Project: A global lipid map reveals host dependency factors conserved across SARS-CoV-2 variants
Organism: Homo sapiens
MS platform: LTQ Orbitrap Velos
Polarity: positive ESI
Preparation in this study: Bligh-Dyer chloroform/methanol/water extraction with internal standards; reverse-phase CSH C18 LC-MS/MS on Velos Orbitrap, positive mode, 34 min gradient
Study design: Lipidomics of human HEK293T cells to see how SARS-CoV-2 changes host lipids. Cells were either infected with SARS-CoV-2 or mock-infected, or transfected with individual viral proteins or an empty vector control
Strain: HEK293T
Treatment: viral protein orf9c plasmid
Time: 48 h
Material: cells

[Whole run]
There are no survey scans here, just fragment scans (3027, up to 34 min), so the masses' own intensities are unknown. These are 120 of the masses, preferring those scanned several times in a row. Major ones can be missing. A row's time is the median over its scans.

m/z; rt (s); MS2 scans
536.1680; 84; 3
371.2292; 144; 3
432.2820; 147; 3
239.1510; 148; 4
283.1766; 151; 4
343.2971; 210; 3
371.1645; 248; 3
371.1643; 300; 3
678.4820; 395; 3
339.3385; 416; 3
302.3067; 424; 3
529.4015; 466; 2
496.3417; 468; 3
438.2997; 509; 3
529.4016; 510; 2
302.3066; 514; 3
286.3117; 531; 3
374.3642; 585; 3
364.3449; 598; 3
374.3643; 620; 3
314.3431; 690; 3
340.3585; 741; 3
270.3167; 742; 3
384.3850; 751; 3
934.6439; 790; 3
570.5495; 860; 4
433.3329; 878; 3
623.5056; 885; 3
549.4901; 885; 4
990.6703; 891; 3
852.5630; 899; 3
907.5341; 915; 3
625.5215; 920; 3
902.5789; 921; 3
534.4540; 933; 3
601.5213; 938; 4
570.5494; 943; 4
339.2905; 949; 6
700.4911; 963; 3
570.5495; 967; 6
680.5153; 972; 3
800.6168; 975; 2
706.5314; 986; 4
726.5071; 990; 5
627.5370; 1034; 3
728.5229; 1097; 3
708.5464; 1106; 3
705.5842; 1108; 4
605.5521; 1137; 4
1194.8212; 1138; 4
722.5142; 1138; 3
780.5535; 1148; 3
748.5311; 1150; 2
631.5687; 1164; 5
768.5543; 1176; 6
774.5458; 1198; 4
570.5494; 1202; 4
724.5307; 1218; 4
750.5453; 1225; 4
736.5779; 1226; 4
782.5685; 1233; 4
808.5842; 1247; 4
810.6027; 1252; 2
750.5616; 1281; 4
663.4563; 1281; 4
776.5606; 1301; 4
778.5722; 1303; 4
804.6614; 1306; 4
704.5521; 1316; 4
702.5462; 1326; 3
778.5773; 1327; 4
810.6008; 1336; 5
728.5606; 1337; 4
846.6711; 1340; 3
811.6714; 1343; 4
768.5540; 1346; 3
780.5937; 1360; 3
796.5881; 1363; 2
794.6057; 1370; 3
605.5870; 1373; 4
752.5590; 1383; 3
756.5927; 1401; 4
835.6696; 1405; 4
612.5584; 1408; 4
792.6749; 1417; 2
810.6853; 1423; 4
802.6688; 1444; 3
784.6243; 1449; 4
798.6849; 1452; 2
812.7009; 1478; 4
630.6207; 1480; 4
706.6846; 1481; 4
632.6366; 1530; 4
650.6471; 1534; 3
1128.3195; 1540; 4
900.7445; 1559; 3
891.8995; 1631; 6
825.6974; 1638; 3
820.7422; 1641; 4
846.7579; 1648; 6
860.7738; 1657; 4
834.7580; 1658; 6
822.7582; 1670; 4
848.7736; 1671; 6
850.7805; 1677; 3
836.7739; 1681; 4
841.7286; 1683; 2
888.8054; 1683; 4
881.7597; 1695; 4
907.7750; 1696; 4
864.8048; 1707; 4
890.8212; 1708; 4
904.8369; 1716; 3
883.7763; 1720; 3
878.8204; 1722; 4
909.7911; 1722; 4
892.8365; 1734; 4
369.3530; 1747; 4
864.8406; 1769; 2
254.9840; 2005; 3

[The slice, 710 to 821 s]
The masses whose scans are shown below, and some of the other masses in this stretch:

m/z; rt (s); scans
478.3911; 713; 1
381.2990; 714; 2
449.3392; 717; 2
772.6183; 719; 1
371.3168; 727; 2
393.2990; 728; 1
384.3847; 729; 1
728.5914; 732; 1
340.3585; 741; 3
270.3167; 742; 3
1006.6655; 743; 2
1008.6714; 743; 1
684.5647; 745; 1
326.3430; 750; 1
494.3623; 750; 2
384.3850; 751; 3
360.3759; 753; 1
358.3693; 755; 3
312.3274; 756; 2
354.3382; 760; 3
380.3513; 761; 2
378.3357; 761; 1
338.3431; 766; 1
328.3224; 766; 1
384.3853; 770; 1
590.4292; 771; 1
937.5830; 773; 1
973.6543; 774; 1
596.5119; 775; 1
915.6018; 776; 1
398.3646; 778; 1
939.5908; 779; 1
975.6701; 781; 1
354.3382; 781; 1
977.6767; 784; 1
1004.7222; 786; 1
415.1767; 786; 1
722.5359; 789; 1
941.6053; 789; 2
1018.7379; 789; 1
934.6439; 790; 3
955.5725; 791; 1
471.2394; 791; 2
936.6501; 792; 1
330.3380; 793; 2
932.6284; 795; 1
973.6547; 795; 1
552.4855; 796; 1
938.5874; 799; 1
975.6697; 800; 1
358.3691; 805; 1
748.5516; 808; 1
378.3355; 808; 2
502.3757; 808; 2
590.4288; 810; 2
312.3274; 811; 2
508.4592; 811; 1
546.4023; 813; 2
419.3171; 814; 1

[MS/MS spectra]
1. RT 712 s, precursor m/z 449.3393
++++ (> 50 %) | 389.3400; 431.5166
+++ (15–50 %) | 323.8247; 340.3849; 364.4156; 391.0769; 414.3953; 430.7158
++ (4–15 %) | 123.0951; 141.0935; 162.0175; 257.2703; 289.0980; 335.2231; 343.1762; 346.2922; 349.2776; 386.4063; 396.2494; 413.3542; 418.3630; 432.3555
Tentative composition C26H45N2O4+. This scan alone may not settle the call. Some main peaks are unassigned, so the spectrum may be mixed.

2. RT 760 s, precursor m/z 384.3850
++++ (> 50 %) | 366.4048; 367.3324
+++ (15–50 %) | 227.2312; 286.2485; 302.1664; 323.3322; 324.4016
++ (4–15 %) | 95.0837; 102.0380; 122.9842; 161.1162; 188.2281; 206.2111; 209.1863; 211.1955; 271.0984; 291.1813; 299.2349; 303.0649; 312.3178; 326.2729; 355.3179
Tentative composition C24H50NO2+. Some main peaks are unassigned, so the spectrum may be mixed.

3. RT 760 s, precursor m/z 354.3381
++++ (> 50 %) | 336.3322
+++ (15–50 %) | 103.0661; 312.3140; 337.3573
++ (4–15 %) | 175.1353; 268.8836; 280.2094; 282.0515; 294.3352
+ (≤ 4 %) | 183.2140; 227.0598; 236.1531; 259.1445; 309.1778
Tentative composition C22H44NO2+.

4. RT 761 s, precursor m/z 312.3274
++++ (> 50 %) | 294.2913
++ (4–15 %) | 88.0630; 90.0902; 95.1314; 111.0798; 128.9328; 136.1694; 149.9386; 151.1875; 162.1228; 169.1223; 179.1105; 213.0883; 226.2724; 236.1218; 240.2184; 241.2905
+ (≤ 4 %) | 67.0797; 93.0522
Tentative composition C20H42NO+. This scan alone may not settle the call.

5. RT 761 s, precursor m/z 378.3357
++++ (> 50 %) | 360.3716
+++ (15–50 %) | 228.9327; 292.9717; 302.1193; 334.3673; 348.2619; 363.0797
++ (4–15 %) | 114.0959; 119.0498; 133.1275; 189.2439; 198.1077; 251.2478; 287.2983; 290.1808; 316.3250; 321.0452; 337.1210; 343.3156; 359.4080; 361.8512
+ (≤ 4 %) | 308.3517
The ion is C22H45NNaO2+. This ion alone may not settle the call. Some main peaks are unassigned, so the spectrum may be mixed.

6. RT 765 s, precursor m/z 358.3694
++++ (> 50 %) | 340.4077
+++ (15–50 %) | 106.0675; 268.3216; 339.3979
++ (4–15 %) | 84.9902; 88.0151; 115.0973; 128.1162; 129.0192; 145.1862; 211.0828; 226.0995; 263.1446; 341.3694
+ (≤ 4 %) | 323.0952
Tentative composition C22H48NO2+.

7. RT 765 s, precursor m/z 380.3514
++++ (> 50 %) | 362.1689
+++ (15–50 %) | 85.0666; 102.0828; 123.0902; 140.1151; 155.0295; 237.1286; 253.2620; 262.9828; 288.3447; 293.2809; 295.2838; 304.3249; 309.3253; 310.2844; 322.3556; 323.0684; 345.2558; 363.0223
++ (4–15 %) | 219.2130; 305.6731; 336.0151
The ion is C22H47NNaO2+. This ion alone may not settle the call. Some main peaks are unassigned, so the spectrum may be mixed.

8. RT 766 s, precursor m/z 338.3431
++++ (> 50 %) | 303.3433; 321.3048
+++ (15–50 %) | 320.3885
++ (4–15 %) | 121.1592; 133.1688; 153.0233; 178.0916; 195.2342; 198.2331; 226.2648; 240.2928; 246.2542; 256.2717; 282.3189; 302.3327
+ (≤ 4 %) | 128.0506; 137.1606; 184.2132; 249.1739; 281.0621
Tentative composition C22H44NO+.

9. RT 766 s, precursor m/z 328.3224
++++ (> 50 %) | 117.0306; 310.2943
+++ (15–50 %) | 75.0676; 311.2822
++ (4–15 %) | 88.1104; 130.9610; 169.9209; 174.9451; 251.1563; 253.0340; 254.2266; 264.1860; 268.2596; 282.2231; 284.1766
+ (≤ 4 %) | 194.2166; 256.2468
Tentative composition C20H42NO2+. Some main peaks are unassigned, so the spectrum may be mixed.

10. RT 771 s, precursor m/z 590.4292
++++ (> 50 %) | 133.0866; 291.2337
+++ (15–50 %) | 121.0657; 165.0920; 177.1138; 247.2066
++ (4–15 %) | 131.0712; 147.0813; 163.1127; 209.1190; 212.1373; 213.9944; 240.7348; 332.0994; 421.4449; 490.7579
[M+NH4]+ of C31H56O9; a weak lead is CCCCCCCCCc1ccc(OCCOCCOCCOCCOCCOCCOCCOCCO)cc1 or something close to it.
Annotated peaks: 291.2337: C19H31O2+; 247.2066: C17H27O+; 209.1190: C12H17O3+; 165.0920: C10H13O2+; 163.1127: C11H15O+; 147.0813: C10H11O+; 131.0712: C6H11O3+; 121.0657: C8H9O+
Candidates for C31H56O9 [M+NH4]+, with the chance of each: CCCCCCCCCc1ccc(OCCOCCOCCOCCOCCOCCOCCOCCO)cc1: 34%; CCC(C)CCC(CC)c1ccc(OCCOCCOCCOCCOCCOCCOCCOCCO)cc1: 4%; CCCCCCC(C)(C)c1ccc(OCCOCCOCCOCCOCCOCCOCCOCCO)cc1: 4%; CCCCC(CCCC)c1ccc(OCCOCCOCCOCCOCCOCCOCCOCCO)cc1: 3%; none of these: 55%

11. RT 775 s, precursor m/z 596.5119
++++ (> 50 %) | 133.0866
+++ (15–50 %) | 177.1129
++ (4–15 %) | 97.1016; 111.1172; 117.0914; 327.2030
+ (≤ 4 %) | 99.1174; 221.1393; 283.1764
[M+NH4]+ of C32H66O8; a weak lead is CCCCCCCCCCCCCCCCCCOCCOCCOCCOCCOCCOCCOCCO or something close to it.
Annotated peaks: 327.2030: C14H31O8+; 117.0914: C6H13O2+; 111.1172: C8H15+; 97.1016: C7H13+

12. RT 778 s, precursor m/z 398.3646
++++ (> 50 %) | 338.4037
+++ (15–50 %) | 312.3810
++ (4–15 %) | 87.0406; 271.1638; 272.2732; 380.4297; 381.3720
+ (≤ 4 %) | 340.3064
Tentative composition C24H48NO3+. This scan alone may not settle the call. Some main peaks are unassigned, so the spectrum may be mixed.

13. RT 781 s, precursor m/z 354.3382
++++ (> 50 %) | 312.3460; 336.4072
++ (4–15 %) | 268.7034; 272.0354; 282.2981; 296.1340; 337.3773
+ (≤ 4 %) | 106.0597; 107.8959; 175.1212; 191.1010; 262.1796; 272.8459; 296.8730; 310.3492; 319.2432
Tentative composition C22H44NO2+. Some main peaks are unassigned, so the spectrum may be mixed.

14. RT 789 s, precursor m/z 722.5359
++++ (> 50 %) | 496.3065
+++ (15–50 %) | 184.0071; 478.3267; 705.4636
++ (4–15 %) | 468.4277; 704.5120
Probably PS O-32:0, C38H76NO9P, as [M+H]+. This scan alone may not settle the call.
Annotated peaks: 496.3065: C23H47NO8P+

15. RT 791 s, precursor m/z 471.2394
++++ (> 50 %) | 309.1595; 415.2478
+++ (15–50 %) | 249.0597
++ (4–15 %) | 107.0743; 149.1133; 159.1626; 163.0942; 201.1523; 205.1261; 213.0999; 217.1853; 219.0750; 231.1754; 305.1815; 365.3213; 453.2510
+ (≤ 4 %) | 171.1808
The ion is C27H35O7+. This scan alone may not settle the call. Some main peaks are unassigned, so the spectrum may be mixed.

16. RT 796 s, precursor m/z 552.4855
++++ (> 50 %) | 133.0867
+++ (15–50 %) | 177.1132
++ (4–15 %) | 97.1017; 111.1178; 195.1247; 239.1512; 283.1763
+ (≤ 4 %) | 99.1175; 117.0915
[M+NH4]+ of C30H62O7; a weak lead is CCCCCCCCCCCCCCCCCCOCCOCCOCCOCCOCCOCCO or something close to it. Likely class: Organooxygen compounds.
Annotated peaks: 283.1763: C12H27O7+; 111.1178: C8H15+; 97.1017: C7H13+

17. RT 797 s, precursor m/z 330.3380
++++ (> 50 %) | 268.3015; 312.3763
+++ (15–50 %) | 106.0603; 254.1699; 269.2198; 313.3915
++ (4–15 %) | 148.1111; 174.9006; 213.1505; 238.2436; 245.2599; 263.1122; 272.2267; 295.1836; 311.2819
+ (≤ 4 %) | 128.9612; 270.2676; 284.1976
The ion is C20H44NO2+. Some main peaks are unassigned, so the spectrum may be mixed.

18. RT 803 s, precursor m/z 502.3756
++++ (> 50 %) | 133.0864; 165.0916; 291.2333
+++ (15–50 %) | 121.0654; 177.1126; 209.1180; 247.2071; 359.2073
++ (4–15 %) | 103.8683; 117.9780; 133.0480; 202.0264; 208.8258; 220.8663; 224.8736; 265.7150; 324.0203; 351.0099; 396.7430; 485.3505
[M+NH4]+ of C27H48O7; a weak lead is CCCCCCCCCc1ccc(OCCOCCOCCOCCOCCOCCO)cc1 or something close to it.
Annotated peaks: 485.3505: C27H49O7+ (NH3 lost); 359.2073: C18H31O7+; 247.2071: C17H27O+; 209.1180: C12H17O3+; 165.0916: C10H13O2+; 121.0654: C8H9O+
Candidates for C27H48O7 [M+NH4]+, with the chance of each: CCCCCCCCCc1ccc(OCCOCCOCCOCCOCCOCCO)cc1: 37%; CCCCCCC(C)(C)c1ccc(OCCOCCOCCOCCOCCOCCO)cc1: 29%; CCC(C)CCC(CC)c1ccc(OCCOCCOCCOCCOCCOCCO)cc1: 4%; none of these: 30%

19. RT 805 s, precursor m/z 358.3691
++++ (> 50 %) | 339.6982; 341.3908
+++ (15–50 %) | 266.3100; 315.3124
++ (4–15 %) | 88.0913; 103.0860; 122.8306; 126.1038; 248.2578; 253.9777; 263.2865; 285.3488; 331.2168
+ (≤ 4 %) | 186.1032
Tentative composition C22H48NO2+. Some main peaks are unassigned, so the spectrum may be mixed.

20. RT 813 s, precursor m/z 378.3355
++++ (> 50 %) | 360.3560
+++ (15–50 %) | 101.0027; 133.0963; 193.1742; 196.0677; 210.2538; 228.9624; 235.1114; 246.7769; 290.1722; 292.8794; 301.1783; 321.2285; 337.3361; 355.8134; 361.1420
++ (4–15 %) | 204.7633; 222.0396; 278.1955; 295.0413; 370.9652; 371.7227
The ion is C22H45NNaO2+. This ion alone may not settle the call. Some main peaks are unassigned, so the spectrum may be mixed.

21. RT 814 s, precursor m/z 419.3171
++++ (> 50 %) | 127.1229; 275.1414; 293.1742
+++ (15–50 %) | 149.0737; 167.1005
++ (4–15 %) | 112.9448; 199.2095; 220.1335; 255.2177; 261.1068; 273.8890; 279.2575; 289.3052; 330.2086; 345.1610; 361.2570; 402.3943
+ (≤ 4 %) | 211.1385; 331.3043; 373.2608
Tentative composition C26H43O4+. This scan alone may not settle the call. Some main peaks are unassigned, so the spectrum may be mixed.

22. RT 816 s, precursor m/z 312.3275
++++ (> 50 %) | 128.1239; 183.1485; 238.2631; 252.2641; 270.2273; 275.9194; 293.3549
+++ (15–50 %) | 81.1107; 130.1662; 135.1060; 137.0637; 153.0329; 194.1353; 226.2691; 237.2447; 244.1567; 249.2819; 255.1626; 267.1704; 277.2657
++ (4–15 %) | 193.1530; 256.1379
Tentative composition C20H42NO+. This scan alone may not settle the call. Some main peaks are unassigned, so the spectrum may be mixed.

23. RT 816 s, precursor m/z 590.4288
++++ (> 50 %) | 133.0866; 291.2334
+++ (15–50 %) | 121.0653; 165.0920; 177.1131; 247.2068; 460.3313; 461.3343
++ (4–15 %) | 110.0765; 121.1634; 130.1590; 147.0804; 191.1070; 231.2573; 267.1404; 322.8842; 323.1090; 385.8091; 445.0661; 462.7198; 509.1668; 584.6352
[M+NH4]+ of C31H56O9; a weak lead is CCCCCCCCCc1ccc(OCCOCCOCCOCCOCCOCCOCCOCCO)cc1 or something close to it.
Annotated peaks: 291.2334: C19H31O2+; 247.2068: C17H27O+; 191.1070: C12H15O2+; 165.0920: C10H13O2+; 147.0804: C10H11O+; 121.0653: C8H9O+
Candidates for C31H56O9 [M+NH4]+, with the chance of each: CCCCCCCCCc1ccc(OCCOCCOCCOCCOCCOCCOCCOCCO)cc1: 33%; CCC(C)CCC(CC)c1ccc(OCCOCCOCCOCCOCCOCCOCCOCCO)cc1: 4%; CCCCCCC(C)(C)c1ccc(OCCOCCOCCOCCOCCOCCOCCOCCO)cc1: 4%; CCCCC(CCCC)c1ccc(OCCOCCOCCOCCOCCOCCOCCOCCO)cc1: 3%; none of these: 56%

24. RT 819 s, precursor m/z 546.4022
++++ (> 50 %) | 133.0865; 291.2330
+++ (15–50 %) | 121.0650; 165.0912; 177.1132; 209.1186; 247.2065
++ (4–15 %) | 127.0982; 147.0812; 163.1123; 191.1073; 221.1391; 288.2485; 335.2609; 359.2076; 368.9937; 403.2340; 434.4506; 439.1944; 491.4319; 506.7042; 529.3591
[M+NH4]+ of C29H52O8; a weak lead is CCCCCCCCCc1ccc(OCCOCCOCCOCCOCCOCCOCCO)cc1 or something close to it.
Annotated peaks: 403.2340: C20H35O8+; 359.2076: C18H31O7+; 291.2330: C19H31O2+; 247.2065: C17H27O+; 209.1186: C12H17O3+; 191.1073: C12H15O2+; 165.0912: C10H13O2+; 163.1123: C11H15O+; 147.0812: C10H11O+; 121.0650: C8H9O+
Candidates for C29H52O8 [M+NH4]+, with the chance of each: CCCCCCCCCc1ccc(OCCOCCOCCOCCOCCOCCOCCO)cc1: 21%; CCCCCCC(C)(C)c1ccc(OCCOCCOCCOCCOCCOCCOCCO)cc1: 17%; none of these: 62%

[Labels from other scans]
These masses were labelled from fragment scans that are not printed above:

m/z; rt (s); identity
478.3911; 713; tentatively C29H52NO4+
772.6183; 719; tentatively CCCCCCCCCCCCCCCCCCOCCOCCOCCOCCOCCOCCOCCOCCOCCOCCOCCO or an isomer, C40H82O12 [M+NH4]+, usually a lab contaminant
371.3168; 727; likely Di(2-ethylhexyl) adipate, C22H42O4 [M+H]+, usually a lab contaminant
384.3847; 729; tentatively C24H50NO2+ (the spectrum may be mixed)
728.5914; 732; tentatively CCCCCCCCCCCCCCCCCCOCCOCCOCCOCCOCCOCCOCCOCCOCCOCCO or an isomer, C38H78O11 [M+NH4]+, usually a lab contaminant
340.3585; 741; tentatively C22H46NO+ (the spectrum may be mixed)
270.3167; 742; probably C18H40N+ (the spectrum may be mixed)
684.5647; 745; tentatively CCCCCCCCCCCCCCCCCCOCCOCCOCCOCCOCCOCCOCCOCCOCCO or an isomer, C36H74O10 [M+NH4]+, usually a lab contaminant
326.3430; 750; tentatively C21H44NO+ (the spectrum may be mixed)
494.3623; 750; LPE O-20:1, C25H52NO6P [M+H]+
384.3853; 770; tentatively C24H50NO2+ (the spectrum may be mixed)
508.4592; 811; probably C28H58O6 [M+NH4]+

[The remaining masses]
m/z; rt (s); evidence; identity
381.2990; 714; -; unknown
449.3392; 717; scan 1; tentatively C26H45N2O4+ (the spectrum may be mixed)
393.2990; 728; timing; probably [M+Na]+ of the molecule that gives 371.3168 (likely Di(2-ethylhexyl) adipate), usually a lab contaminant
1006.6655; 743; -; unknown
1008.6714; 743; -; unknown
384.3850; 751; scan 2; tentatively C24H50NO2+ (the spectrum may be mixed)
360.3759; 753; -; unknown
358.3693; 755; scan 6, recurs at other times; tentatively C22H48NO2+ (perhaps background, or a peak's tail)
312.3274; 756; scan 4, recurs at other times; tentatively C20H42NO+ (perhaps background, or a peak's tail)
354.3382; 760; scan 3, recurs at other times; tentatively C22H44NO2+ (perhaps background, or a peak's tail)
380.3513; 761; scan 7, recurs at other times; probably C22H47NNaO2+ (the spectrum may be mixed) (perhaps background, or a peak's tail)
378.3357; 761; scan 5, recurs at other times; probably C22H45NNaO2+ (the spectrum may be mixed) (perhaps background, or a peak's tail)
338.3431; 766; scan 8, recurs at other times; tentatively C22H44NO+ (perhaps background, or a peak's tail)
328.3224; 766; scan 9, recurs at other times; tentatively C20H42NO2+ (the spectrum may be mixed) (perhaps background, or a peak's tail)
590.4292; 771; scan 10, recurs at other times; tentatively CCCCCCCCCc1ccc(OCCOCCOCCOCCOCCOCCOCCOCCO)cc1 or an isomer, C31H56O9 [M+NH4]+, usually a lab contaminant (perhaps background, or a peak's tail)
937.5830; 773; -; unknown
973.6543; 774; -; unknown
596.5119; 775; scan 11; tentatively CCCCCCCCCCCCCCCCCCOCCOCCOCCOCCOCCOCCOCCO or an isomer, C32H66O8 [M+NH4]+, usually a lab contaminant
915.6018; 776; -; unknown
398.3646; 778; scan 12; tentatively C24H48NO3+ (the spectrum may be mixed)
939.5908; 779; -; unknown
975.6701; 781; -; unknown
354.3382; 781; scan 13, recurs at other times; tentatively C22H44NO2+ (the spectrum may be mixed) (perhaps background, or a peak's tail)
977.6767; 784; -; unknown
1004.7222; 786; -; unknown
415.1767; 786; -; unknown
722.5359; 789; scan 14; likely PS O-32:0, C38H76NO9P [M+H]+
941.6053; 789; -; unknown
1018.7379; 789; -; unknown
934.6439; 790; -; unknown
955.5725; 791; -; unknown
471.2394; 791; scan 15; probably C27H35O7+ (the spectrum may be mixed)
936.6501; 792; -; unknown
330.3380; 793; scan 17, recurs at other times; probably C20H44NO2+ (the spectrum may be mixed) (perhaps background, or a peak's tail)
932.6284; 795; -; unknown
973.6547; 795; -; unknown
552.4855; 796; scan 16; tentatively CCCCCCCCCCCCCCCCCCOCCOCCOCCOCCOCCOCCO or an isomer, C30H62O7 [M+NH4]+, usually a lab contaminant
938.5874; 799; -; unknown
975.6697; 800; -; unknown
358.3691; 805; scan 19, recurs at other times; tentatively C22H48NO2+ (the spectrum may be mixed) (perhaps background, or a peak's tail)
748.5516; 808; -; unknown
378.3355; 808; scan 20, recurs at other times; probably C22H45NNaO2+ (the spectrum may be mixed) (perhaps background, or a peak's tail)
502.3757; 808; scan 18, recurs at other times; tentatively CCCCCCCCCc1ccc(OCCOCCOCCOCCOCCOCCO)cc1 or an isomer, C27H48O7 [M+NH4]+, usually a lab contaminant (perhaps background, or a peak's tail)
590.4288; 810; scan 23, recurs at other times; tentatively CCCCCCCCCc1ccc(OCCOCCOCCOCCOCCOCCOCCOCCO)cc1 or an isomer, C31H56O9 [M+NH4]+, usually a lab contaminant (perhaps background, or a peak's tail)
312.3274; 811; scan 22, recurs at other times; tentatively C20H42NO+ (the spectrum may be mixed) (perhaps background, or a peak's tail)
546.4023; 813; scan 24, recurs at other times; tentatively CCCCCCCCCc1ccc(OCCOCCOCCOCCOCCOCCOCCO)cc1 or an isomer, C29H52O8 [M+NH4]+, usually a lab contaminant (perhaps background, or a peak's tail)
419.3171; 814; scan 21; tentatively C26H43O4+ (the spectrum may be mixed)

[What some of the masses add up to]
- At 727 s, 2 masses probably come from one molecule, likely Di(2-ethylhexyl) adipate (C22H42O4), usually a lab contaminant: 371.3168 [M+H]+ and 393.2990 [M+Na]+.